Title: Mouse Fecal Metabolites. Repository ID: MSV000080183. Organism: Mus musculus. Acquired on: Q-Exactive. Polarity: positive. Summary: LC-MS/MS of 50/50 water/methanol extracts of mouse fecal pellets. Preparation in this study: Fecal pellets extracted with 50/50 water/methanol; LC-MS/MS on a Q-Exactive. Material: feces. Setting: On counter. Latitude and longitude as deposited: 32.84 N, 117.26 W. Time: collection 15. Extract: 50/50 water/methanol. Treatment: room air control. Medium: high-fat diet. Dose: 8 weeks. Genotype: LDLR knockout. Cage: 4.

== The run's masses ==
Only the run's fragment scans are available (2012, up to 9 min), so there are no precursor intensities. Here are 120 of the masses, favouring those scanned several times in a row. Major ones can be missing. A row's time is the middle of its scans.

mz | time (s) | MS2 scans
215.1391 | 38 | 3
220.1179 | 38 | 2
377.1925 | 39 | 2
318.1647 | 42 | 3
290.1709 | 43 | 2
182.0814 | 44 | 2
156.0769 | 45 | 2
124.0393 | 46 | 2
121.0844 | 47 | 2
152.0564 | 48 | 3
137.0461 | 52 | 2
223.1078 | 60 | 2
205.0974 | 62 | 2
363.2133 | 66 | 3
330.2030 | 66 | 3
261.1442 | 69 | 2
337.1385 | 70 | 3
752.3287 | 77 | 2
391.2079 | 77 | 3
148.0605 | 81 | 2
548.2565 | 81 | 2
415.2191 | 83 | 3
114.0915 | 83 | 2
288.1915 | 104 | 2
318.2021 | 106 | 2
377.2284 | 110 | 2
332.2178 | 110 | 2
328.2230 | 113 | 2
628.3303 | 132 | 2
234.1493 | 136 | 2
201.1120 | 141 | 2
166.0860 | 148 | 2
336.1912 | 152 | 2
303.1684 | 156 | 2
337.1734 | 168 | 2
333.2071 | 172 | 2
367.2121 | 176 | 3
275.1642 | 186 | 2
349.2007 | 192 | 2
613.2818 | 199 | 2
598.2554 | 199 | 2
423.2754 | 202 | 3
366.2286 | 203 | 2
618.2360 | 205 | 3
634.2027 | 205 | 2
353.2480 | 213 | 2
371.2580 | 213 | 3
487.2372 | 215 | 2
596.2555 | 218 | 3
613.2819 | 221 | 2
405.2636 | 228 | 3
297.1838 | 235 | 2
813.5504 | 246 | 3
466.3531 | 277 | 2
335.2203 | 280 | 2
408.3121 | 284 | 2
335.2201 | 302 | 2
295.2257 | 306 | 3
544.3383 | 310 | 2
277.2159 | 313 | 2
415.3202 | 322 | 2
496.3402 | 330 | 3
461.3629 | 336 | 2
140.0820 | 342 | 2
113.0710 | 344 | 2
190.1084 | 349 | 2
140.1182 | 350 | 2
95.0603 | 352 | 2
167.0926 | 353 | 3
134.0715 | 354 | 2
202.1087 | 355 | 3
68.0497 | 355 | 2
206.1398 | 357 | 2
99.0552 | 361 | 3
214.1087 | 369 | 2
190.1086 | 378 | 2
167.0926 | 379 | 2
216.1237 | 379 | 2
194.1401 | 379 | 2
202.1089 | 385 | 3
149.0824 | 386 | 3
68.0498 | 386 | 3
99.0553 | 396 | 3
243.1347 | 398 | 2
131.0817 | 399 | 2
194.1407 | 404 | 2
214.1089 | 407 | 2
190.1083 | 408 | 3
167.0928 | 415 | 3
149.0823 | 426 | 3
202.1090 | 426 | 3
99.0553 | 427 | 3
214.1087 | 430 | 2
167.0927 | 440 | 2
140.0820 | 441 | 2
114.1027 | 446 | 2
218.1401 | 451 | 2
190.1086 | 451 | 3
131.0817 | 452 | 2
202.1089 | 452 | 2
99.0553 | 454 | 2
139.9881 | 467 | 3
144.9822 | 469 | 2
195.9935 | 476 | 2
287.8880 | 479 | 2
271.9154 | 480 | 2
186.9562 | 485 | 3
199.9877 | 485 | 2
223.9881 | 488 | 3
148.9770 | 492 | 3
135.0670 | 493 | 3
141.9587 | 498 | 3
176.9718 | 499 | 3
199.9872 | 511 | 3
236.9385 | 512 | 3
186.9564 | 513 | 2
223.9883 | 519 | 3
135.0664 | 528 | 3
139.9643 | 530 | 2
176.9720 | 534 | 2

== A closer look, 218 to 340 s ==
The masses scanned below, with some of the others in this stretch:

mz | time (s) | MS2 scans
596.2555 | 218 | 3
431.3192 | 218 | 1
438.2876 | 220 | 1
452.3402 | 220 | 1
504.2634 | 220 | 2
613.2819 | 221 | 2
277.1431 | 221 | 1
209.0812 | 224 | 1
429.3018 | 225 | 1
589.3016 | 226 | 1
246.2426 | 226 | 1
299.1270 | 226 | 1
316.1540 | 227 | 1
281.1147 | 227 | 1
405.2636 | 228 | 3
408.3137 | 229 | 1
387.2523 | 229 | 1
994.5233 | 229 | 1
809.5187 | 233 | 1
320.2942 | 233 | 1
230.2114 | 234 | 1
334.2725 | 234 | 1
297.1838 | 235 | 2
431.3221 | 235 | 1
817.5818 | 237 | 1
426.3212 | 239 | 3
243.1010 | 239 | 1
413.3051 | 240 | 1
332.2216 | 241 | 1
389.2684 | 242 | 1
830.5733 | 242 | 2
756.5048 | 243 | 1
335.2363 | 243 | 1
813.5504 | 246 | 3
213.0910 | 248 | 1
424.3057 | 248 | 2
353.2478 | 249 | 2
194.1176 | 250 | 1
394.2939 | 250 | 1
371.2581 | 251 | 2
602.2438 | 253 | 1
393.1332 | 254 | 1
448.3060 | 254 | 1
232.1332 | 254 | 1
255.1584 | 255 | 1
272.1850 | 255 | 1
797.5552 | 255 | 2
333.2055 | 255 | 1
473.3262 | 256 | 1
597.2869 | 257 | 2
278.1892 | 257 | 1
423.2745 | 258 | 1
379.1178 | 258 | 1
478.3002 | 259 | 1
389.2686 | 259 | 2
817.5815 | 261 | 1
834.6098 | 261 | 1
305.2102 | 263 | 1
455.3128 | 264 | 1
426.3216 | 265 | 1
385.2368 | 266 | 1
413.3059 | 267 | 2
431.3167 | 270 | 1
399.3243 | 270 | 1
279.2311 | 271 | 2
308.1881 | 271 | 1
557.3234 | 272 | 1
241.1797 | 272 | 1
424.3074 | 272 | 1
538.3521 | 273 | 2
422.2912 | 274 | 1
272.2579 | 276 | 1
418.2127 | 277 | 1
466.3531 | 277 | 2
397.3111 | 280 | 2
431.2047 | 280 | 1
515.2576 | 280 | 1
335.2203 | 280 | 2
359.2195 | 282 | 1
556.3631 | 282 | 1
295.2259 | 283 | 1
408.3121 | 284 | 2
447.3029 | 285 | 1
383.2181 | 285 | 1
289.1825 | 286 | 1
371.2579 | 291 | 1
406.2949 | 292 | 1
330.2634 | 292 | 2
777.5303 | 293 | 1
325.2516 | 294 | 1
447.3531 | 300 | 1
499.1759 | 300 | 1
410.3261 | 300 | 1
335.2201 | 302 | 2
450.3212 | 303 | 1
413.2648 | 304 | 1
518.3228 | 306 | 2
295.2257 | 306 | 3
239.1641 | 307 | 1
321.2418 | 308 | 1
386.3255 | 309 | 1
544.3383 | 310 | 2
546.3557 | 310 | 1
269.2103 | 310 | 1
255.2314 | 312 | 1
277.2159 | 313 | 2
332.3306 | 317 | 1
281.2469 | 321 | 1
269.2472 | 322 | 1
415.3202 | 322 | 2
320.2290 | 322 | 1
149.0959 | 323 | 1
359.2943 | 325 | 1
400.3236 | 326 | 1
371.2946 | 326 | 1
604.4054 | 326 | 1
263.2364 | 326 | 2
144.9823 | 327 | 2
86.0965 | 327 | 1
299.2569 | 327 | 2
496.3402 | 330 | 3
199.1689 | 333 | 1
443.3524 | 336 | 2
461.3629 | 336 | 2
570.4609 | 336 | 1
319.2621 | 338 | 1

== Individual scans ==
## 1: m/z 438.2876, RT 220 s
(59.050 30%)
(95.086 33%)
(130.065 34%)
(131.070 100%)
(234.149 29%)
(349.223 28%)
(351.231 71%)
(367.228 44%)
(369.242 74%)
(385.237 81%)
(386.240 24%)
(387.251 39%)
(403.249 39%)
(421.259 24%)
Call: Ion formula probably C24H40NO6+. Estimated probability 0.53.
Peak assignments:
  59.050 C3H7O+
  95.086 C7H11+
  130.065 C9H8N+
  131.070 C6H11O3+
  234.149 C14H20NO2+
  349.223 C20H31NO4+•
  367.228 C24H31O3+
  385.237 C24H33O4+
  403.249 C24H35O5+
  421.259 C24H37O6+

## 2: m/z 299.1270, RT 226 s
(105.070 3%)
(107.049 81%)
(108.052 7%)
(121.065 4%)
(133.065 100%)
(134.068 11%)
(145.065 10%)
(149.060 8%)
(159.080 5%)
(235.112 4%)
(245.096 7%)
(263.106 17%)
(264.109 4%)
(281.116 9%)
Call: Enterolactone, C18H18O4, [M+H]+, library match (level 2). SMILES c1(O)cccc(CC2COC(=O)C2Cc2cccc(O)c2)c1. Belongs to Lignans, neolignans and related compounds > Furanoid lignans.
Peak assignments:
  105.070 C8H9+
  107.049 C7H7O+ (piece *Cc1cccc(O)c1)
  121.065 C8H9O+
  133.065 C9H9O+
  145.065 C10H9O+
  149.060 C9H9O2+
  159.080 C11H11O+
  235.112 C17H15O+
  245.096 C18H13O+
  263.106 C18H15O2+
  281.116 C18H17O3+

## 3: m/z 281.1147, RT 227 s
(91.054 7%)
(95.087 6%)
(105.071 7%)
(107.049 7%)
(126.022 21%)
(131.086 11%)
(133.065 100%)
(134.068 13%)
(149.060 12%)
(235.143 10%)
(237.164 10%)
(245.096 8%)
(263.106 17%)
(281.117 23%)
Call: Elutes with scan 2, and the two masses fit one molecule, C18H18O4, as [M+H]+ there and [M+H-H2O]+ here. So this ion is probably C18H17O3+.
Peak assignments:
  91.054 C7H7+
  95.087 C7H11+
  105.071 C8H9+
  107.049 C7H7O+
  131.086 C10H11+
  133.065 C9H9O+
  149.060 C9H9O2+
  245.096 C18H13O+
  263.106 C18H15O2+
  281.117 precursor

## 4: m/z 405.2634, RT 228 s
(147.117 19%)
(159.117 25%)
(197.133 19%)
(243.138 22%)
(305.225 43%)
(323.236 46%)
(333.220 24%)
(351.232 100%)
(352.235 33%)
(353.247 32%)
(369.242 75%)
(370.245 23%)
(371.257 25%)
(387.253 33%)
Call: [M+H]+ of C24H36O5. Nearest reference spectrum 3a-7,12-diketo-cholanic-acid, CC(CCC(=O)O)C1CCC2C3C(=O)CC4CC(O)CCC4(C)C3CC(=O)C12C; the fit is partial, so an isomer is as likely. Belongs to Steroids and steroid derivatives.
Peak assignments:
  147.117 C11H15+
  159.117 C12H15+
  197.133 C15H17+
  243.138 C16H19O2+
  305.225 C23H29+
  323.236 C23H31O+
  351.232 C24H31O2+
  369.242 C24H33O3+
  387.253 C24H35O4+

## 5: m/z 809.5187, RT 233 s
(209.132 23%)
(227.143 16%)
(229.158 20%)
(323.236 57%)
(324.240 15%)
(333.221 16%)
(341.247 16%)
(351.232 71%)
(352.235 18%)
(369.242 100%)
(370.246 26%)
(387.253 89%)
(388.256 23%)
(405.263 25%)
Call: Elutes with scan 4, and the two masses fit one molecule, C24H36O5, as [M+H]+ there and [2M+H]+ here. So this ion is probably C48H73O10+.
Peak assignments:
  209.132 C16H17+
  227.143 C16H19O+
  229.158 C16H21O+
  323.236 C23H31O+
  333.221 C24H29O+
  341.247 C23H33O2+
  351.232 C24H31O2+
  369.242 C24H33O3+
  387.253 C24H35O4+
  405.263 C24H37O5+

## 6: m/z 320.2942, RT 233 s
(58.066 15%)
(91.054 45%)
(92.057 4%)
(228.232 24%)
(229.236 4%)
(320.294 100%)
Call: C21H38NO+; most likely C21H38NO as [M]+. No structure assigned. Estimated probability 0.94. Class: Benzene and substituted derivatives.
Peak assignments:
  58.066 C3H8N+
  91.054 C7H7+
  228.232 C14H30NO+
  320.294 precursor
Possible structures for C21H38NO [M]+ (probability):
  benzyl-(12-hydroxydodecyl)-dimethylazanium, C[N+](C)(CCCCCCCCCCCCO)Cc1ccccc1, p=49%
  benzyl-(11-hydroxydodecyl)-dimethylazanium, CC(O)CCCCCCCCCC[N+](C)(C)Cc1ccccc1, p=8%
  benzyl-(2-hydroxydodecyl)-dimethylazanium, CCCCCCCCCCC(O)C[N+](C)(C)Cc1ccccc1, p=5%
  something else, p=38%

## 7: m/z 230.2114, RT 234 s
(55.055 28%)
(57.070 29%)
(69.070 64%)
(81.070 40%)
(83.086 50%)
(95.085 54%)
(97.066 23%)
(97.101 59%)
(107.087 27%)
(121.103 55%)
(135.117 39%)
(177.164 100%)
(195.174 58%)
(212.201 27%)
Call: Ion formula C13H28NO2+; adduct and structure open. Estimated probability 0.99. Class: Fatty Acyls.
Peak assignments:
  55.055 C4H7+
  57.070 C4H9+
  69.070 C5H9+
  81.070 C6H9+
  83.086 C6H11+
  95.085 C7H11+
  97.066 C6H9O+
  97.101 C7H13+
  107.087 C8H11+
  135.117 C10H15+
  177.164 C13H21+
  195.174 C13H23O+
  212.201 C13H26NO+

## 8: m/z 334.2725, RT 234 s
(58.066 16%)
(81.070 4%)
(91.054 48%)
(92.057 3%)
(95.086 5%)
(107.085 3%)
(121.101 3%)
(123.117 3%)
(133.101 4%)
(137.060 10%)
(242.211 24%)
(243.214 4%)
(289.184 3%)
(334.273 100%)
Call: C21H36NO2+; most likely C21H36NO2 as [M]+. No structure assigned. Estimated probability 0.91. Class: Benzene and substituted derivatives.
Peak assignments:
  58.066 C3H8N+
  81.070 C6H9+
  91.054 C7H7+
  95.086 C7H11+
  107.085 C8H11+
  121.101 C9H13+
  123.117 C9H15+
  133.101 C10H13+
  137.060 C8H9O2+
  242.211 C14H28NO2+
  334.273 precursor
Possible structures for C21H36NO2 [M]+ (probability):
  C[N+](C)(CCCCCCCCCCCC(=O)O)Cc1ccccc1 (in silico), p=22%
  something else, p=78%

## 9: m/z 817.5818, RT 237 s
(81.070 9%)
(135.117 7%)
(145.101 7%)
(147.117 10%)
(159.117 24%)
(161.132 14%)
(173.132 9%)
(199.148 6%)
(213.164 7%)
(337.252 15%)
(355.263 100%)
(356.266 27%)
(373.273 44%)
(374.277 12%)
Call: Ion formula C48H81O10+; adduct and structure open. Estimated probability 1.00. Class: Steroids and steroid derivatives.
Peak assignments:
  81.070 C6H9+
  135.117 C10H15+
  145.101 C11H13+
  147.117 C11H15+
  159.117 C12H15+
  161.132 C12H17+
  173.132 C13H17+
  199.148 C15H19+
  213.164 C16H21+
  337.252 C24H33O+
  355.263 C24H35O2+
  373.273 C24H37O3+

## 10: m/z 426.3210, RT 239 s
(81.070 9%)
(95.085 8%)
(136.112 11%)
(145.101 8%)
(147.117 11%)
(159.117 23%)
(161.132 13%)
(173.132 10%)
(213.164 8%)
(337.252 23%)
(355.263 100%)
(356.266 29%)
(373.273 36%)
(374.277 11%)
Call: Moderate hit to cholic acid, CC(CCC(=O)O)C1CCC2C3C(O)CC4CC(O)CCC4(C)C3CC(O)C12C; C24H40O5 as [M+NH4]+. The formula is firmer than the structure. Compound class: Steroids and steroid derivatives.
Peak assignments:
  81.070 C6H9+
  95.085 C7H11+
  145.101 C11H13+
  147.117 C11H15+
  159.117 C12H15+
  161.132 C12H17+
  173.132 C13H17+
  213.164 C16H21+
  337.252 C24H33O+
  355.263 C24H35O2+
  373.273 C24H37O3+

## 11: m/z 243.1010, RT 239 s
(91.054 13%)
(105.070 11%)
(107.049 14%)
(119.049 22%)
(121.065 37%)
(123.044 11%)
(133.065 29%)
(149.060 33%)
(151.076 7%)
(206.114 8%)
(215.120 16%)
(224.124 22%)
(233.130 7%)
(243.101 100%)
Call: Ion formula C15H15O3+; adduct and structure open. Estimated probability 1.00. Class: Stilbenes.
Peak assignments:
  91.054 C7H7+
  105.070 C8H9+
  107.049 C7H7O+
  119.049 C8H7O+
  121.065 C8H9O+
  123.044 C7H7O2+
  133.065 C9H9O+
  149.060 C9H9O2+
  151.076 C9H11O2+
  243.101 precursor

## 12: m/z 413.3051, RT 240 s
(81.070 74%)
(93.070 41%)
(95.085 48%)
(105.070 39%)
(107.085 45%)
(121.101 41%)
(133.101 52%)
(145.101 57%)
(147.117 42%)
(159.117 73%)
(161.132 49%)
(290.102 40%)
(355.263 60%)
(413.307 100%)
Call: Ion formula C27H41O3+; adduct and structure open. Estimated probability 1.00. Class: Steroids and steroid derivatives.
Peak assignments:
  81.070 C6H9+
  93.070 C7H9+
  95.085 C7H11+
  105.070 C8H9+
  107.085 C8H11+
  121.101 C9H13+
  133.101 C10H13+
  145.101 C11H13+
  147.117 C11H15+
  159.117 C12H15+
  161.132 C12H17+
  355.263 C24H35O2+
  413.307 precursor
Possible structures for C27H44O5 [M+H-2H2O]+ (probability):
  CC(=CCCC(C)C1CCC2C3C(O)CC4CC(O)CCC4(C)C3CC(O)C12C)C(=O)O, p=12%
  something else, p=88%

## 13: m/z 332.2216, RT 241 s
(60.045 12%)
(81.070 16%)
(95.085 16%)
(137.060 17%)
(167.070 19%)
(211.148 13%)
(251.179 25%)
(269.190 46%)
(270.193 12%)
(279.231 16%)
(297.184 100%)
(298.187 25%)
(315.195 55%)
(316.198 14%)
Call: C20H30NO3+; most likely C20H26O3 as [M+NH4]+. No structure assigned. Estimated probability 0.91.
Peak assignments:
  81.070 C6H9+
  95.085 C7H11+
  137.060 C8H9O2+
  167.070 C9H11O3+
  211.148 C16H19+
  251.179 C19H23+
  269.190 C19H25O+
  297.184 C20H25O2+
  315.195 C20H27O3+

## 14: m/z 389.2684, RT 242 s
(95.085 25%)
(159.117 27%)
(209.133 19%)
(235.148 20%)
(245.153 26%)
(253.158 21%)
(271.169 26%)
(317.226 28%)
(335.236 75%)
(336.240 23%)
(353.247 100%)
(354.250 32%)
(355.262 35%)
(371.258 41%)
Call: Ion formula C24H37O4+; adduct and structure open. Estimated probability 1.00. Class: Steroids and steroid derivatives.
Peak assignments:
  95.085 C7H11+
  159.117 C12H15+
  209.133 C16H17+
  245.153 C16H21O2+
  271.169 C18H23O2+
  317.226 C24H29+
  335.236 C24H31O+
  353.247 C24H33O2+
  371.258 C24H35O3+

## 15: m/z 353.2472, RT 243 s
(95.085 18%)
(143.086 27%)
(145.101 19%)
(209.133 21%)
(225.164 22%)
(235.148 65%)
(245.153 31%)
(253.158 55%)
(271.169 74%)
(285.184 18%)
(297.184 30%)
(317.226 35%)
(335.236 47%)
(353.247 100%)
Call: Ion formula C24H33O2+; adduct and structure open. Estimated probability 0.99. Class: Steroids and steroid derivatives.
Peak assignments:
  95.085 C7H11+
  143.086 C11H11+
  145.101 C11H13+
  209.133 C16H17+
  225.164 C17H21+
  235.148 C18H19+
  245.153 C16H21O2+
  253.158 C18H21O+
  271.169 C18H23O2+
  285.184 C19H25O2+
  297.184 C20H25O2+
  317.226 C24H29+
  335.236 C24H31O+
  353.247 precursor

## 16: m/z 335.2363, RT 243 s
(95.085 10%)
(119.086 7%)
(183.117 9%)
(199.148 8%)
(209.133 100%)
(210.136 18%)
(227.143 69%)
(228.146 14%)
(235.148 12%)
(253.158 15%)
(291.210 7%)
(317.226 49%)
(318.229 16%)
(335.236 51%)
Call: Ion formula probably C24H31O+. Estimated probability 0.85.
Peak assignments:
  95.085 C7H11+
  119.086 C9H11+
  183.117 C14H15+
  199.148 C15H19+
  209.133 C16H17+
  227.143 C16H19O+
  235.148 C18H19+
  253.158 C18H21O+
  291.210 C22H27+
  317.226 C24H29+
  335.236 precursor

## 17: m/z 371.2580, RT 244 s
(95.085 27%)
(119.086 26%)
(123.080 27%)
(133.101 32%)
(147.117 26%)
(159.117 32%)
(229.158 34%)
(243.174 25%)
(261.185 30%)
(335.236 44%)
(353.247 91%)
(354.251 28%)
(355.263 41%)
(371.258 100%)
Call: Ion formula C24H35O3+; adduct and structure open. Estimated probability 1.00. Class: Steroids and steroid derivatives.
Peak assignments:
  95.085 C7H11+
  119.086 C9H11+
  123.080 C8H11O+
  133.101 C10H13+
  147.117 C11H15+
  159.117 C12H15+
  229.158 C16H21O+
  243.174 C17H23O+
  261.185 C17H25O2+
  335.236 C24H31O+
  353.247 C24H33O2+
  371.258 precursor

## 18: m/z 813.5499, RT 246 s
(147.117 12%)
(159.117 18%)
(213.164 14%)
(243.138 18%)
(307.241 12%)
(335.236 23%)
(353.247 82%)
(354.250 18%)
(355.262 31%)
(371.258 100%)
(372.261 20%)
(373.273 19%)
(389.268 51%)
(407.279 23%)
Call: Ion formula C48H77O10+; adduct and structure open. Estimated probability 0.99. Class: Steroids and steroid derivatives.
Peak assignments:
  147.117 C11H15+
  159.117 C12H15+
  213.164 C16H21+
  243.138 C16H19O2+
  307.241 C23H31+
  335.236 C24H31O+
  353.247 C24H33O2+
  355.262 C24H35O2+
  371.258 C24H35O3+
  373.273 C24H37O3+
  389.268 C24H37O4+
  407.279 C24H39O5+

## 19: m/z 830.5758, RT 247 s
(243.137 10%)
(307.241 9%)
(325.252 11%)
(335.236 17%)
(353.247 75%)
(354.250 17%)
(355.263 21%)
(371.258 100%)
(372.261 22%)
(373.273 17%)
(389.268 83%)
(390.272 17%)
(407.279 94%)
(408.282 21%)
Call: [2M+NH4]+ of C24H38O5; probably 3-Dehydrocholic acid, CC(CCC(=O)O)C1CCC2C3C(O)CC4CC(=O)CCC4(C)C3CC(O)C12C or a near isomer. Estimated probability 0.76. Class: Steroids and steroid derivatives. Another ion of the same compound would help confirm this.
Peak assignments:
  243.137 C16H19O2+
  307.241 C23H31+
  325.252 C23H33O+
  335.236 C24H31O+
  353.247 C24H33O2+
  355.263 C24H35O2+
  371.258 C24H35O3+
  373.273 C24H37O3+
  389.268 C24H37O4+
  407.279 C24H39O5+

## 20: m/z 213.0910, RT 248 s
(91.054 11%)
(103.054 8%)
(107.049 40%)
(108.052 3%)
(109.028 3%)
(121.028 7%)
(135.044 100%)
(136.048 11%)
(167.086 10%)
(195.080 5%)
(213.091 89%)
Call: Ion formula C14H13O2+; adduct and structure open. Estimated probability 1.00. Class: Stilbenes.
Peak assignments:
  91.054 C7H7+
  103.054 C8H7+
  107.049 C7H7O+
  121.028 C7H5O2+
  135.044 C8H7O2+
  167.086 C13H11+
  195.080 C14H11O+
  213.091 precursor

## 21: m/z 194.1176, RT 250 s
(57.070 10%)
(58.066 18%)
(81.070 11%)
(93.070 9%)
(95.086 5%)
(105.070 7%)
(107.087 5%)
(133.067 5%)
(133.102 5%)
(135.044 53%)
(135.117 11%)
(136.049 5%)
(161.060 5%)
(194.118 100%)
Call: Ion formula C11H16NO2+; adduct and structure open. Estimated probability 1.00.
Peak assignments:
  57.070 C4H9+
  58.066 C3H8N+
  81.070 C6H9+
  93.070 C7H9+
  95.086 C7H11+
  105.070 C8H9+
  107.087 C8H11+
  133.102 C10H13+
  135.044 C8H7O2+
  135.117 C10H15+
  194.118 precursor

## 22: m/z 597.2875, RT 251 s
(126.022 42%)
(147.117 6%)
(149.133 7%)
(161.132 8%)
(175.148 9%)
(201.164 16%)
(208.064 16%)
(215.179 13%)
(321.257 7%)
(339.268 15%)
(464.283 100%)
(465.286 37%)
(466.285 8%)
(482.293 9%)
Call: Taurochenodeoxycholic acid 3-sulfate, CC(CCC(=O)NCCS(=O)(=O)O)C1CCC2C3C(O)CC4CC(OS(=O)(=O)O)CCC4(C)C3CCC12C or a close isomer (C26H45NO9S2, [M+NH4]+). Estimated probability 0.91. Class: Steroids and steroid derivatives.
Peak assignments:
  126.022 C2H8NO3S+
  147.117 C11H15+
  149.133 C11H17+
  161.132 C12H17+
  175.148 C13H19+
  201.164 C15H21+
  208.064 C7H14NO4S+
  215.179 C16H23+
  339.268 C24H35O+
  466.285 C22H44NO7S+
Possible structures for C26H45NO9S2 [M+NH4]+ (probability):
  Taurochenodeoxycholic acid 3-sulfate, CC(CCC(=O)NCCS(=O)(=O)O)C1CCC2C3C(O)CC4CC(OS(=O)(=O)O)CCC4(C)C3CCC12C, p=38%
  Taurochenodeoxycholic acid 7-sulfate, CC(CCC(=O)NCCS(=O)(=O)O)C1CCC2C3C(OS(=O)(=O)O)CC4CC(O)CCC4(C)C3CCC12C, p=12%
  taurodeoxycholic acid 3-sulfate, CC(CCC(=O)NCCS(=O)(=O)O)C1CCC2C3CCC4CC(OS(=O)(=O)O)CCC4(C)C3CC(O)C12C, p=9%
  something else, p=41%

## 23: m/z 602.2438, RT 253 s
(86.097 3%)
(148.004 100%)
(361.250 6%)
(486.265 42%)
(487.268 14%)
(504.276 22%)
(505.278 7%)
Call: Elutes with scan 22, and together they fit one molecule, C26H45NO9S2, as [M+NH4]+ there and [M+Na]+ here. Going by this scan only: taurodeoxycholic acid 3-sulfate, CC(CCC(=O)NCCS(=O)(=O)O)C1CCC2C3CCC4CC(OS(=O)(=O)O)CCC4(C)C3CC(O)C12C or a close isomer (C26H45NO9S2, [M+Na]+). Estimated probability 0.97. Class: Steroids and steroid derivatives.
Peak assignments:
  504.276 C26H43NNaO5S+
Possible structures for C26H45NO9S2 [M+Na]+ (probability):
  taurodeoxycholic acid 3-sulfate, CC(CCC(=O)NCCS(=O)(=O)O)C1CCC2C3CCC4CC(OS(=O)(=O)O)CCC4(C)C3CC(O)C12C, p=35%
  Taurochenodeoxycholic acid 3-sulfate, CC(CCC(=O)NCCS(=O)(=O)O)C1CCC2C3C(O)CC4CC(OS(=O)(=O)O)CCC4(C)C3CCC12C, p=8%
  Taurochenodeoxycholic acid 7-sulfate, CC(CCC(=O)NCCS(=O)(=O)O)C1CCC2C3C(OS(=O)(=O)O)CC4CC(O)CCC4(C)C3CCC12C, p=5%
  something else, p=52%

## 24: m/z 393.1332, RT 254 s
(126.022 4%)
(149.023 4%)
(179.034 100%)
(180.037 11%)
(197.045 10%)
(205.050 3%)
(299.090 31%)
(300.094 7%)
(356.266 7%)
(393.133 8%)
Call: C23H21O6+; most likely C23H20O6 as [M+H]+. No structure assigned. Estimated probability 0.87. Class: Diarylheptanoids.
Peak assignments:
  149.023 C8H5O3+
  179.034 C9H7O4+
  197.045 C9H9O5+
  299.090 C17H15O5+
  393.133 precursor
Possible structures for C23H20O6 [M+H]+ (probability):
  COc1cc(O)c(Cc2ccccc2O)c(O)c1C(=O)C=Cc1ccc(O)cc1, p=7%
  COc1cc(O)c(Cc2ccccc2O)c2c1C(=O)CC(c1ccc(O)cc1)O2 (in silico), p=4%
  Methylphelligrin B, COc1cc(O)c2c(c1Cc1ccccc1O)OC(c1ccc(O)cc1)CC2=O, p=4%
  something else, p=85%

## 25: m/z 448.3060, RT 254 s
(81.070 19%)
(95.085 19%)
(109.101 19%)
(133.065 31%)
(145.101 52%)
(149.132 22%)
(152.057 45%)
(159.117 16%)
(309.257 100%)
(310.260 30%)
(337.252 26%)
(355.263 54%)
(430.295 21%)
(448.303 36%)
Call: Ion formula C26H42NO5+; adduct and structure open. Estimated probability 1.00. Class: Steroids and steroid derivatives.
Peak assignments:
  81.070 C6H9+
  95.085 C7H11+
  109.101 C8H13+
  133.065 C9H9O+
  145.101 C11H13+
  149.132 C11H17+
  152.057 C4H10NO5+
  159.117 C12H15+
  309.257 C23H33+
  337.252 C24H33O+
  355.263 C24H35O2+
  430.295 C26H40NO4+
  448.303 precursor

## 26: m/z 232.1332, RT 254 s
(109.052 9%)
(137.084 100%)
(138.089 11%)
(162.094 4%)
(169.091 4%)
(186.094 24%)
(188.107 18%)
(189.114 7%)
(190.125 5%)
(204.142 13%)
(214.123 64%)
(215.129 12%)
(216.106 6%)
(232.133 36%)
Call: C14H18NO2+; most likely C14H17NO2 as [M+H]+. No structure assigned. Estimated probability 0.93.
Peak assignments:
  137.084 C8H11NO+•
  188.107 C12H14NO+
  214.123 C14H16NO+
  232.133 precursor
Possible structures for C14H17NO2 [M+H]+ (probability):
  3-(4-ethoxyanilino)cyclohex-2-en-1-one, CCOc1ccc(NC2=CC(=O)CCC2)cc1, p=10%
  something else, p=90%

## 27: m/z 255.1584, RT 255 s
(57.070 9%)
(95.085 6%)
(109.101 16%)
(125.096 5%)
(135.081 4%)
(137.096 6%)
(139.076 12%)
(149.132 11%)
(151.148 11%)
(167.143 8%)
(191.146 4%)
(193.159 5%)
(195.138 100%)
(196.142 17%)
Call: Ion formula C14H23O4+; adduct and structure open. Estimated probability 0.99.
Peak assignments:
  57.070 C4H9+
  95.085 C7H11+
  109.101 C8H13+
  125.096 C8H13O+
  137.096 C9H13O+
  139.076 C8H11O2+
  149.132 C11H17+
  151.148 C11H19+
  167.143 C11H19O+
  193.159 C13H21O+
  195.138 C12H19O2+

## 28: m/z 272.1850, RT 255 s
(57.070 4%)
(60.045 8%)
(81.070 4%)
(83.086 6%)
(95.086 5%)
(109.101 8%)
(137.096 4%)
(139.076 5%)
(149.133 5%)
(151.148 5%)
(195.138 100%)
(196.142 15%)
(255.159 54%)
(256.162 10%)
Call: C14H26NO4+; most likely C14H22O4 as [M+NH4]+. No structure assigned. Estimated probability 0.97.
Peak assignments:
  57.070 C4H9+
  81.070 C6H9+
  83.086 C6H11+
  95.086 C7H11+
  109.101 C8H13+
  137.096 C9H13O+
  139.076 C8H11O2+
  149.133 C11H17+
  151.148 C11H19+
  195.138 C12H19O2+
  255.159 C14H23O4+
Possible structures for C14H22O4 [M+NH4]+ (probability):
  CCC1(C(C)C)OC(=O)C(=C(C)OC(C)=O)C1C, p=17%
  CC(C)(C)CC(C)(C)C1=CC(=O)OC1CC(=O)O, p=6%
  CCC1(CC)OC(=O)C(=C(C)OC(C)=O)C1(C)C, p=5%
  something else, p=72%

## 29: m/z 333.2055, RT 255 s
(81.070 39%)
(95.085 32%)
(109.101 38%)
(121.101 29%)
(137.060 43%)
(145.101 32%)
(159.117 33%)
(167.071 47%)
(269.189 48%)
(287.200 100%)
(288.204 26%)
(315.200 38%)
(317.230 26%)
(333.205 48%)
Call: C20H29O4+; most likely C20H28O4 as [M+H]+. No structure assigned. Estimated probability 0.90.
Peak assignments:
  81.070 C6H9+
  95.085 C7H11+
  109.101 C8H13+
  121.101 C9H13+
  137.060 C8H9O2+
  145.101 C11H13+
  159.117 C12H15+
  167.071 C9H11O3+
  269.189 C19H25O+
  287.200 C19H27O2+
  333.205 precursor
Possible structures for C20H28O4 [M+H]+ (probability):
  Marrubiin, CC1CC2OC(=O)C3(C)CCCC(C)(C23)C1(O)CCc1ccoc1, p=13%
  something else, p=87%

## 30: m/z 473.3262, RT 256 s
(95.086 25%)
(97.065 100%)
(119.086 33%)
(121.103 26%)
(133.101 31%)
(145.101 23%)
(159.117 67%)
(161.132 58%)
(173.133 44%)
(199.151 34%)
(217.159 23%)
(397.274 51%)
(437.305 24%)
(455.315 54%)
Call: Ion formula C29H45O5+; adduct and structure open. Estimated probability 1.00.
Peak assignments:
  95.086 C7H11+
  97.065 C6H9O+
  119.086 C9H11+
  133.101 C10H13+
  145.101 C11H13+
  159.117 C12H15+
  161.132 C12H17+
  173.133 C13H17+
  217.159 C15H21O+
  397.274 C26H37O3+
  437.305 C29H41O3+
  455.315 C29H43O4+

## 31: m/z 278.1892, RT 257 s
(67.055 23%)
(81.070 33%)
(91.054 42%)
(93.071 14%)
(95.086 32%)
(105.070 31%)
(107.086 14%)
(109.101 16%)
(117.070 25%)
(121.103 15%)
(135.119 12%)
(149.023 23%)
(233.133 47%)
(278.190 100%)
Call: Ion formula C20H24N+; adduct and structure open. Estimated probability 1.00. Class: Dibenzocycloheptenes.
Peak assignments:
  67.055 C5H7+
  81.070 C6H9+
  91.054 C7H7+
  93.071 C7H9+
  95.086 C7H11+
  105.070 C8H9+
  107.086 C8H11+
  109.101 C8H13+
  117.070 C9H9+
  233.133 C18H17+
  278.190 precursor

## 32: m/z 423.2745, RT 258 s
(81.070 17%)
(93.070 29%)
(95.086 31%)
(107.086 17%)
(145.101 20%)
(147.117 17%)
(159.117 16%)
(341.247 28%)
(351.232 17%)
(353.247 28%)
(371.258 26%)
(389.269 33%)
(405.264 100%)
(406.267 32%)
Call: C24H39O6+; most likely C24H38O6 as [M+H]+. No structure assigned. Estimated probability 0.95.
Peak assignments:
  81.070 C6H9+
  93.070 C7H9+
  95.086 C7H11+
  107.086 C8H11+
  145.101 C11H13+
  147.117 C11H15+
  159.117 C12H15+
  341.247 C23H33O2+
  351.232 C24H31O2+
  405.264 C24H37O5+

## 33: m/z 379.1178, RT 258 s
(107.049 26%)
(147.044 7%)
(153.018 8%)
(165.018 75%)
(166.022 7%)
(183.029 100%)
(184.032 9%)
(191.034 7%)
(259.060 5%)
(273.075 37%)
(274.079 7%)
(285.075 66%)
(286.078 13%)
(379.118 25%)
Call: C22H19O6+; most likely C22H18O6 as [M+H]+. No structure assigned. Estimated probability 1.00. Class: Diarylheptanoids.
Peak assignments:
  107.049 C7H7O+
  147.044 C9H7O2+
  153.018 C7H5O4+
  165.018 C8H5O4+
  183.029 C8H7O5+
  191.034 C10H7O4+
  259.060 C14H11O5+
  273.075 C15H13O5+
  285.075 C16H13O5+
  379.118 precursor
Possible structures for C22H18O6 [M+H]+ (probability):
  Phelligrin A, O=C1CC(c2ccc(O)cc2)Oc2cc(O)c(Cc3ccccc3O)c(O)c21, p=13%
  O=C1CC(c2ccc(O)cc2)Oc2c(Cc3ccccc3O)c(O)cc(O)c21 (in silico), p=4%
  something else, p=83%

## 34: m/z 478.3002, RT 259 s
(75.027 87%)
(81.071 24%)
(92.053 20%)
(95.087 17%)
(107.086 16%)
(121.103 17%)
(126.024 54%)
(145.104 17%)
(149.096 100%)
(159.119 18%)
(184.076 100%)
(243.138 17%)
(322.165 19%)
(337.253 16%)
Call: Low-mass fragments fit 107.086 C8H11+, 95.087 C7H11+, 81.071 C6H9+. No formula scored well. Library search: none.

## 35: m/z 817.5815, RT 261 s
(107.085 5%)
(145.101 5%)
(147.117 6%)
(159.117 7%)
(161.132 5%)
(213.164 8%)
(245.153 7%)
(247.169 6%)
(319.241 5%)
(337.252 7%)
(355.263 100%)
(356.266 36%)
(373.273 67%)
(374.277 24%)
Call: Ion formula C48H81O10+; adduct and structure open. Estimated probability 1.00. Class: Steroids and steroid derivatives.
Peak assignments:
  107.085 C8H11+
  145.101 C11H13+
  147.117 C11H15+
  159.117 C12H15+
  161.132 C12H17+
  213.164 C16H21+
  245.153 C16H21O2+
  247.169 C16H23O2+
  319.241 C24H31+
  337.252 C24H33O+
  355.263 C24H35O2+
  373.273 C24H37O3+

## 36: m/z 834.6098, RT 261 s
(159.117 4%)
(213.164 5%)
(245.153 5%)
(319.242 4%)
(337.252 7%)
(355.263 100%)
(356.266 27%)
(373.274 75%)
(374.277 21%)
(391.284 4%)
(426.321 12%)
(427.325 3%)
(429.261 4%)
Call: Ion formula probably C48H84NO10+. Estimated probability 0.62.
Peak assignments:
  213.164 C16H21+
  245.153 C16H21O2+
  319.242 C24H31+
  337.252 C24H33O+
  355.263 C24H35O2+
  373.274 C24H37O3+
  391.284 C24H39O4+
  426.321 C24H44NO5+

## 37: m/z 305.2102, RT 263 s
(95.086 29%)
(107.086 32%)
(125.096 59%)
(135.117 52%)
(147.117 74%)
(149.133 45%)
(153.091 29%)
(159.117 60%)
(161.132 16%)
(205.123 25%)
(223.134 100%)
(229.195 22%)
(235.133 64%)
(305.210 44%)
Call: Ion formula C19H29O3+; adduct and structure open. Estimated probability 1.00.
Peak assignments:
  95.086 C7H11+
  107.086 C8H11+
  125.096 C8H13O+
  135.117 C10H15+
  147.117 C11H15+
  149.133 C11H17+
  153.091 C9H13O2+
  159.117 C12H15+
  161.132 C12H17+
  205.123 C13H17O2+
  223.134 C13H19O3+
  229.195 C17H25+
  235.133 C14H19O3+
  305.210 precursor

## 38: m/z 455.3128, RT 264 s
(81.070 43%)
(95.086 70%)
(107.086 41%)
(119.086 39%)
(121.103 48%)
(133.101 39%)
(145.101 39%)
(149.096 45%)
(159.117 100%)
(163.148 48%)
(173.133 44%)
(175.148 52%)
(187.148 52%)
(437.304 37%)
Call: Ion formula C29H43O4+; adduct and structure open. Estimated probability 1.00.
Peak assignments:
  81.070 C6H9+
  95.086 C7H11+
  107.086 C8H11+
  119.086 C9H11+
  133.101 C10H13+
  145.101 C11H13+
  149.096 C10H13O+
  159.117 C12H15+
  163.148 C12H19+
  173.133 C13H17+
  175.148 C13H19+
  187.148 C14H19+
  437.304 C29H41O3+

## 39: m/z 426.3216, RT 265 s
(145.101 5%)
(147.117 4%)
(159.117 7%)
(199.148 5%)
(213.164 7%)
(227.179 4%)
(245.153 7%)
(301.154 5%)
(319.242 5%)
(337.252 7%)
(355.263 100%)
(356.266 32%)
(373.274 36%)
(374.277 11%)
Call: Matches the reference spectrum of cholic acid. Formula C24H40O5, ion [M+NH4]+, structure CC(CCC(=O)O)C1CCC2C3C(O)CC4CC(O)CCC4(C)C3CC(O)C12C. Class: Lipids and lipid-like molecules / Steroids and steroid derivatives.
Peak assignments:
  145.101 C11H13+
  147.117 C11H15+
  159.117 C12H15+
  199.148 C15H19+
  213.164 C16H21+
  227.179 C17H23+
  337.252 C24H33O+
  355.263 C24H35O2+
  373.274 C24H37O3+

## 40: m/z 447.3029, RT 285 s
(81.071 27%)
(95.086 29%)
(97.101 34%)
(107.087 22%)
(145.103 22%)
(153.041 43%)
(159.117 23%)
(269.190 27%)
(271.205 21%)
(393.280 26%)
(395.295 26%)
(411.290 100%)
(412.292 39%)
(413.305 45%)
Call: Low-mass fragments fit 159.117 C12H15+, 97.101 C7H13+, 95.086 C7H11+, 81.071 C6H9+. No formula scored well. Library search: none.

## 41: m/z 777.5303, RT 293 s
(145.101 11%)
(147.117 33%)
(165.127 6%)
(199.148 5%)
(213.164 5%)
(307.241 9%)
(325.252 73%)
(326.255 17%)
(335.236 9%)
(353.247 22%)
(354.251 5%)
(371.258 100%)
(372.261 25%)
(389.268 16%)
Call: Ion formula C48H73O8+; adduct and structure open. Estimated probability 1.00. Class: Steroids and steroid derivatives.
Peak assignments:
  145.101 C11H13+
  147.117 C11H15+
  165.127 C11H17O+
  199.148 C15H19+
  213.164 C16H21+
  307.241 C23H31+
  325.252 C23H33O+
  335.236 C24H31O+
  353.247 C24H33O2+
  371.258 C24H35O3+
  389.268 C24H37O4+

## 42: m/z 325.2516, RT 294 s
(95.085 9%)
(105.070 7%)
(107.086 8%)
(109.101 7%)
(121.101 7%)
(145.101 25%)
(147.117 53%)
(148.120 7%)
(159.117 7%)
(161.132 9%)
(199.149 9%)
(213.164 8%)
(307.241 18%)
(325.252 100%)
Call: Ion formula C23H33O+; adduct and structure open. Estimated probability 0.99.
Peak assignments:
  95.085 C7H11+
  105.070 C8H9+
  107.086 C8H11+
  109.101 C8H13+
  121.101 C9H13+
  145.101 C11H13+
  147.117 C11H15+
  159.117 C12H15+
  161.132 C12H17+
  199.149 C15H19+
  213.164 C16H21+
  307.241 C23H31+
  325.252 precursor

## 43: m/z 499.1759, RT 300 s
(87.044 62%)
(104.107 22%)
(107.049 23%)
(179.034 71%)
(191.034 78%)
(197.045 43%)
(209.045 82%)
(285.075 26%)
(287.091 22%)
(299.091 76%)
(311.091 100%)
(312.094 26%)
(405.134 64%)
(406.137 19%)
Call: C30H27O7+; most likely C30H26O7 as [M+H]+. No structure assigned. Estimated probability 0.99. Class: Diarylheptanoids.
Peak assignments:
  87.044 C4H7O2+
  107.049 C7H7O+
  179.034 C9H7O4+
  191.034 C10H7O4+
  197.045 C9H9O5+
  209.045 C10H9O5+
  285.075 C16H13O5+
  287.091 C16H15O5+
  299.091 C17H15O5+
  311.091 C18H15O5+
  405.134 C24H21O6+

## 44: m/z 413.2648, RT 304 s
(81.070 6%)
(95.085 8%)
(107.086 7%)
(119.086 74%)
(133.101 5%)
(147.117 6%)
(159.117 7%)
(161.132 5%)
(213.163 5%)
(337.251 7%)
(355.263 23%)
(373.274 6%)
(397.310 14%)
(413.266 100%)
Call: C24H38NaO4+; most likely C24H38O4 as [M+Na]+. No structure assigned. Estimated probability 0.97.
Peak assignments:
  81.070 C6H9+
  95.085 C7H11+
  107.086 C8H11+
  119.086 C9H11+
  133.101 C10H13+
  147.117 C11H15+
  159.117 C12H15+
  161.132 C12H17+
  213.163 C16H21+
  413.266 precursor
Possible structures for C24H38O4 [M+Na]+ (probability):
  Apocholic acid, CC(CCC(=O)O)C1CCC2=C3CCC4CC(O)CCC4(C)C3CC(O)C21C, p=25%
  6beta-Hydroxy-3-oxo-5beta-cholan-24-oic Acid, CC(CCC(=O)O)C1CCC2C3CC(O)C4CC(=O)CCC4(C)C3CCC12C, p=6%
  3a,7k-chenodeoxy-cholic-acid, CC(CCC(=O)O)C1CCC2C3C(=O)CC4CC(O)CCC4(C)C3CCC12C, p=6%
  something else, p=63%

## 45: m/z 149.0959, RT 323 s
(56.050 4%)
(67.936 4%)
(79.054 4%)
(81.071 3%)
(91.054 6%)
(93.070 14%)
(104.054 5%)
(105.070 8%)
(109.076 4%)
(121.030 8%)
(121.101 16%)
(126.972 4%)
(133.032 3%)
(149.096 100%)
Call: Ion formula C10H13O+; adduct and structure open. Estimated probability 0.99.
Peak assignments:
  79.054 C6H7+
  81.071 C6H9+
  91.054 C7H7+
  93.070 C7H9+
  105.070 C8H9+
  121.101 C9H13+
  149.096 precursor
Possible structures for C10H12O [M+H]+ (probability):
  6a-methyl-1-methylidene-5,6-dihydro-4H-pentalen-2-one, C=C1C(=O)C=C2CCCC12C, p=5%
  2,3,7,7a-tetrahydro-1H-indene-5-carbaldehyde, O=CC1=CCC2CCCC2=C1, p=4%
  8-methyltetracyclo[4.3.0.01,3.06,8]nonan-9-one, CC12CC13CCC1CC13C2=O, p=4%
  3,3a,4,5-tetrahydro-2H-indene-4-carbaldehyde, O=CC1CC=CC2=CCCC21, p=3%
  something else, p=84%

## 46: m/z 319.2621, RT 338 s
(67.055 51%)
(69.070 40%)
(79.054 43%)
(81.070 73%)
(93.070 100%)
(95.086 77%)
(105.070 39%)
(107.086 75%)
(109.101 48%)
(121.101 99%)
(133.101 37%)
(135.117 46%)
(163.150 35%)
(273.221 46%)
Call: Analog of FA 18:4; mass difference +42.0470, +C3H6. Ion C21H35O2+, neutral C21H34O2. Suggests C3H6 more (longer chain). Treat the relationship as a lead only.
Peak assignments:
  67.055 C5H7+
  69.070 C5H9+
  79.054 C6H7+
  81.070 C6H9+
  93.070 C7H9+
  95.086 C7H11+
  105.070 C8H9+
  107.086 C8H11+
  109.101 C8H13+
  121.101 C9H13+
  133.101 C10H13+
  135.117 C10H15+

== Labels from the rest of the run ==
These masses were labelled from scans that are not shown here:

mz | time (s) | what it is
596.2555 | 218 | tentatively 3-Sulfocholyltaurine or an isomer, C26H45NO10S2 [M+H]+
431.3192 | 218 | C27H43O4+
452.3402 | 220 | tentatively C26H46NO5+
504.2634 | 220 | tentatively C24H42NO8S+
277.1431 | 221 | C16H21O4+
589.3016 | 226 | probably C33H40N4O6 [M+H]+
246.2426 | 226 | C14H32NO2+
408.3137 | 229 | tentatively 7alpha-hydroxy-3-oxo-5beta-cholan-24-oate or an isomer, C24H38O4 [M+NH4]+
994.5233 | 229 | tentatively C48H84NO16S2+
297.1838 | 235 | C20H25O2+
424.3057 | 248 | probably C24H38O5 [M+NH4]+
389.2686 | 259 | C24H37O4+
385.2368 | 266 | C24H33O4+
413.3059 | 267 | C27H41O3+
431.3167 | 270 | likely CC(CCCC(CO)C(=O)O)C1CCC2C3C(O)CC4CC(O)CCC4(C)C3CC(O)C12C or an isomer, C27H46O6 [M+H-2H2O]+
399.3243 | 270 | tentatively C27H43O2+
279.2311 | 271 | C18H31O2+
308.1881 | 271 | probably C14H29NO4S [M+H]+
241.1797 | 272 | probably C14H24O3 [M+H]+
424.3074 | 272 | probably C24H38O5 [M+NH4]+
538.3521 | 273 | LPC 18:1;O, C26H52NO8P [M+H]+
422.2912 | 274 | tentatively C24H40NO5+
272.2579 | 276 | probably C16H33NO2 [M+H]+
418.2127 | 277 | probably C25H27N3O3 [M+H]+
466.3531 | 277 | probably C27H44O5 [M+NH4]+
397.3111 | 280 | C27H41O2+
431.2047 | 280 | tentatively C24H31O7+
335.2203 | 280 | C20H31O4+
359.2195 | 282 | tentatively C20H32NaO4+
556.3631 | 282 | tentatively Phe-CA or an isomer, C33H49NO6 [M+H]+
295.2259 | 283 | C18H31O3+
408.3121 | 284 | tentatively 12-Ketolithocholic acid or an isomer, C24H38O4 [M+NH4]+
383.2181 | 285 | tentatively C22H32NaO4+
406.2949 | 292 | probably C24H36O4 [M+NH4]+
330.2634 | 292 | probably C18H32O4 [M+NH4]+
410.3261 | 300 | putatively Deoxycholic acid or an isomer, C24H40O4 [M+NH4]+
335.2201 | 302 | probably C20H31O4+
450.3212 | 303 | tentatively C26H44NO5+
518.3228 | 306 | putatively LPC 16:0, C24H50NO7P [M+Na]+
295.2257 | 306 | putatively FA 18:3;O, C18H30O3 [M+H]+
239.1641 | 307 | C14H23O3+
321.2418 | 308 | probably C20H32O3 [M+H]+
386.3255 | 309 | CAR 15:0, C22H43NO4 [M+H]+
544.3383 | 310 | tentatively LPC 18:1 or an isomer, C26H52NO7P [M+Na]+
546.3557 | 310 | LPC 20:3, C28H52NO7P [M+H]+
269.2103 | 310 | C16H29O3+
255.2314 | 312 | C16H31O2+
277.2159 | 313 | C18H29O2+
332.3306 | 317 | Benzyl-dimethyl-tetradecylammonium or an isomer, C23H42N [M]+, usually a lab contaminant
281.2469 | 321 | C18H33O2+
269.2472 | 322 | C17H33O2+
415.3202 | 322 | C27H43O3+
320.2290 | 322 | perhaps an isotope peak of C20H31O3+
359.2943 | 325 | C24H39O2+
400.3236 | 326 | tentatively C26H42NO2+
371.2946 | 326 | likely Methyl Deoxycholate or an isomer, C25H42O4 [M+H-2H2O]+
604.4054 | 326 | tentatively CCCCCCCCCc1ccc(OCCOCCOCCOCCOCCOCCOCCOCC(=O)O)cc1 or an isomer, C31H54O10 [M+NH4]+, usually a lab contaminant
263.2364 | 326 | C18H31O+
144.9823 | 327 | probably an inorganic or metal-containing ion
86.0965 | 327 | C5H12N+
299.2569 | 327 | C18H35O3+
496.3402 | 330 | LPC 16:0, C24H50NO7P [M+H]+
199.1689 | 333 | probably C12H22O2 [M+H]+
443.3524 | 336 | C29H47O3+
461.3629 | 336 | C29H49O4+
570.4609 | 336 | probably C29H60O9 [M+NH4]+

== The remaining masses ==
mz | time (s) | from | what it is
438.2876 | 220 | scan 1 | tentatively C24H40NO6+
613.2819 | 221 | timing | probably [M+NH4]+ of the molecule that gives 596.2555 (tentatively 3-Sulfocholyltaurine or an isomer)
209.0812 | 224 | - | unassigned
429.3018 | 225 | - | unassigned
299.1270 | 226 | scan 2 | putatively Enterolactone, C18H18O4 [M+H]+
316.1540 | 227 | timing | probably [M+NH4]+ of the molecule that gives 299.1270 (putatively Enterolactone)
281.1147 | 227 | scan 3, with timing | probably [M+H-H2O]+ of the molecule that gives 299.1270 (putatively Enterolactone)
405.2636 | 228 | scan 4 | tentatively 3a-7,12-diketo-cholanic-acid or an isomer, C24H36O5 [M+H]+
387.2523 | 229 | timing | probably [M+H-H2O]+ of the molecule that gives 405.2636 (tentatively 3a-7,12-diketo-cholanic-acid or an isomer)
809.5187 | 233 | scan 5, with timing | probably [2M+H]+ of the molecule that gives 405.2636 (tentatively 3a-7,12-diketo-cholanic-acid or an isomer)
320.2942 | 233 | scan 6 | probably C21H38NO [M]+
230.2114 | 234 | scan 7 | C13H28NO2+
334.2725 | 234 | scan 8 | probably C21H36NO2 [M]+
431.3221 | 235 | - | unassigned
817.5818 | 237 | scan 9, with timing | probably [2M+H]+ of the molecule that gives 426.3212 (tentatively cholic acid or an isomer)
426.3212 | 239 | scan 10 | tentatively cholic acid or an isomer, C24H40O5 [M+NH4]+
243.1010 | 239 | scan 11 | C15H15O3+
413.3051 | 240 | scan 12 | C27H41O3+
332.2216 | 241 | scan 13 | probably C20H26O3 [M+NH4]+
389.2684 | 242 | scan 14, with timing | probably [M+H-H2O]+ of the molecule that gives 830.5733 (likely 3-Dehydrocholic acid or an isomer)
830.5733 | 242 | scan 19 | likely 3-Dehydrocholic acid or an isomer, C24H38O5 [2M+NH4]+
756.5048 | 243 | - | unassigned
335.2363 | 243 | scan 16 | tentatively C24H31O+
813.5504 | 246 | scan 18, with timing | probably [2M+H]+ of the molecule that gives 830.5733 (likely 3-Dehydrocholic acid or an isomer)
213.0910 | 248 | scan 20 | C14H13O2+
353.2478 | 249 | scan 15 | C24H33O2+
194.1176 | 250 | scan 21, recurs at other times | C11H16NO2+ (perhaps background, or a peak's tail)
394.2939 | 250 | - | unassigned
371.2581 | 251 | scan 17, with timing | probably [M+H-2H2O]+ of the molecule that gives 424.3057 (C24H38O5)
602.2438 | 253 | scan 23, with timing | taurodeoxycholic acid 3-sulfate or an isomer, C26H45NO9S2 [M+Na]+, though it may just be [M+Na]+ of the molecule that gives 597.2869 (Taurochenodeoxycholic acid 3-sulfate or an isomer)
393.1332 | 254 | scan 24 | probably C23H20O6 [M+H]+
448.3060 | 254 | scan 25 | C26H42NO5+
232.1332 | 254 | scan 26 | probably C14H17NO2 [M+H]+
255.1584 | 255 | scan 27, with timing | probably [M+H]+ of the molecule that gives 272.1850 (C14H22O4)
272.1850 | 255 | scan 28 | probably C14H22O4 [M+NH4]+
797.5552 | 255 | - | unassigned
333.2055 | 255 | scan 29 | probably C20H28O4 [M+H]+
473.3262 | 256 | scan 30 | C29H45O5+
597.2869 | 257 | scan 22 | Taurochenodeoxycholic acid 3-sulfate or an isomer, C26H45NO9S2 [M+NH4]+
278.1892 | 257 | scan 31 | C20H24N+
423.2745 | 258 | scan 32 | probably C24H38O6 [M+H]+
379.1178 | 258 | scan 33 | probably C22H18O6 [M+H]+
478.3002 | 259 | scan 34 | unassigned
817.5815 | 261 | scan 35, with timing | probably [2M+H]+ of the molecule that gives 426.3216 (putatively cholic acid)
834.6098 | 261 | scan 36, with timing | probably [2M+NH4]+ of the molecule that gives 426.3216 (putatively cholic acid)
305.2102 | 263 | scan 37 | C19H29O3+
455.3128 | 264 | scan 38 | C29H43O4+
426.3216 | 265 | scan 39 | putatively cholic acid, C24H40O5 [M+NH4]+
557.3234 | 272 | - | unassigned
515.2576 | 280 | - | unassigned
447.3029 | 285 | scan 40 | unassigned
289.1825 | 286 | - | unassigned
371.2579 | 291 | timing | probably [M+H-H2O]+ of the molecule that gives 406.2949 (C24H36O4)
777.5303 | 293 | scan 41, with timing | probably [2M+H]+ of the molecule that gives 406.2949 (C24H36O4)
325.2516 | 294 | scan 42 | C23H33O+
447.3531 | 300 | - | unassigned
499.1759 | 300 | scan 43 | probably C30H26O7 [M+H]+
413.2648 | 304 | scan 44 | probably C24H38O4 [M+Na]+
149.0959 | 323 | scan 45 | C10H13O+
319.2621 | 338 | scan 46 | C21H35O2+

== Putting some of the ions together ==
- At 218 s, 2 masses probably come from one molecule, tentatively 3-Sulfocholyltaurine or an isomer (C26H45NO10S2): 596.2555 [M+H]+ and 613.2819 [M+NH4]+.
- At 226 s, 3 masses probably come from one molecule, putatively Enterolactone (C18H18O4): 299.1270 [M+H]+, 316.1540 [M+NH4]+ and 281.1147 [M+H-H2O]+.
- At 228 s, 3 masses probably come from one molecule, tentatively 3a-7,12-diketo-cholanic-acid or an isomer (C24H36O5): 405.2636 [M+H]+, 387.2523 [M+H-H2O]+ and 809.5187 [2M+H]+.
- At 239 s, 2 masses probably come from one molecule, tentatively cholic acid or an isomer (C24H40O5): 426.3212 [M+NH4]+ and 817.5818 [2M+H]+.
- At 242 s, 3 masses probably come from one molecule, likely 3-Dehydrocholic acid or an isomer (C24H38O5): 830.5733 [2M+NH4]+, 389.2684 [M+H-H2O]+ and 813.5504 [2M+H]+.
- At 248 s, 2 masses probably come from one molecule, C24H38O5: 424.3057 [M+NH4]+ and 371.2581 [M+H-2H2O]+.
- At 255 s, 2 masses probably come from one molecule, C14H22O4: 272.1850 [M+NH4]+ and 255.1584 [M+H]+.
- At 265 s, 3 masses probably come from one molecule, putatively cholic acid (C24H40O5): 426.3216 [M+NH4]+, 817.5815 [2M+H]+ and 834.6098 [2M+NH4]+.
- At 292 s, 3 masses probably come from one molecule, C24H36O4: 406.2949 [M+NH4]+, 371.2579 [M+H-H2O]+ and 777.5303 [2M+H]+.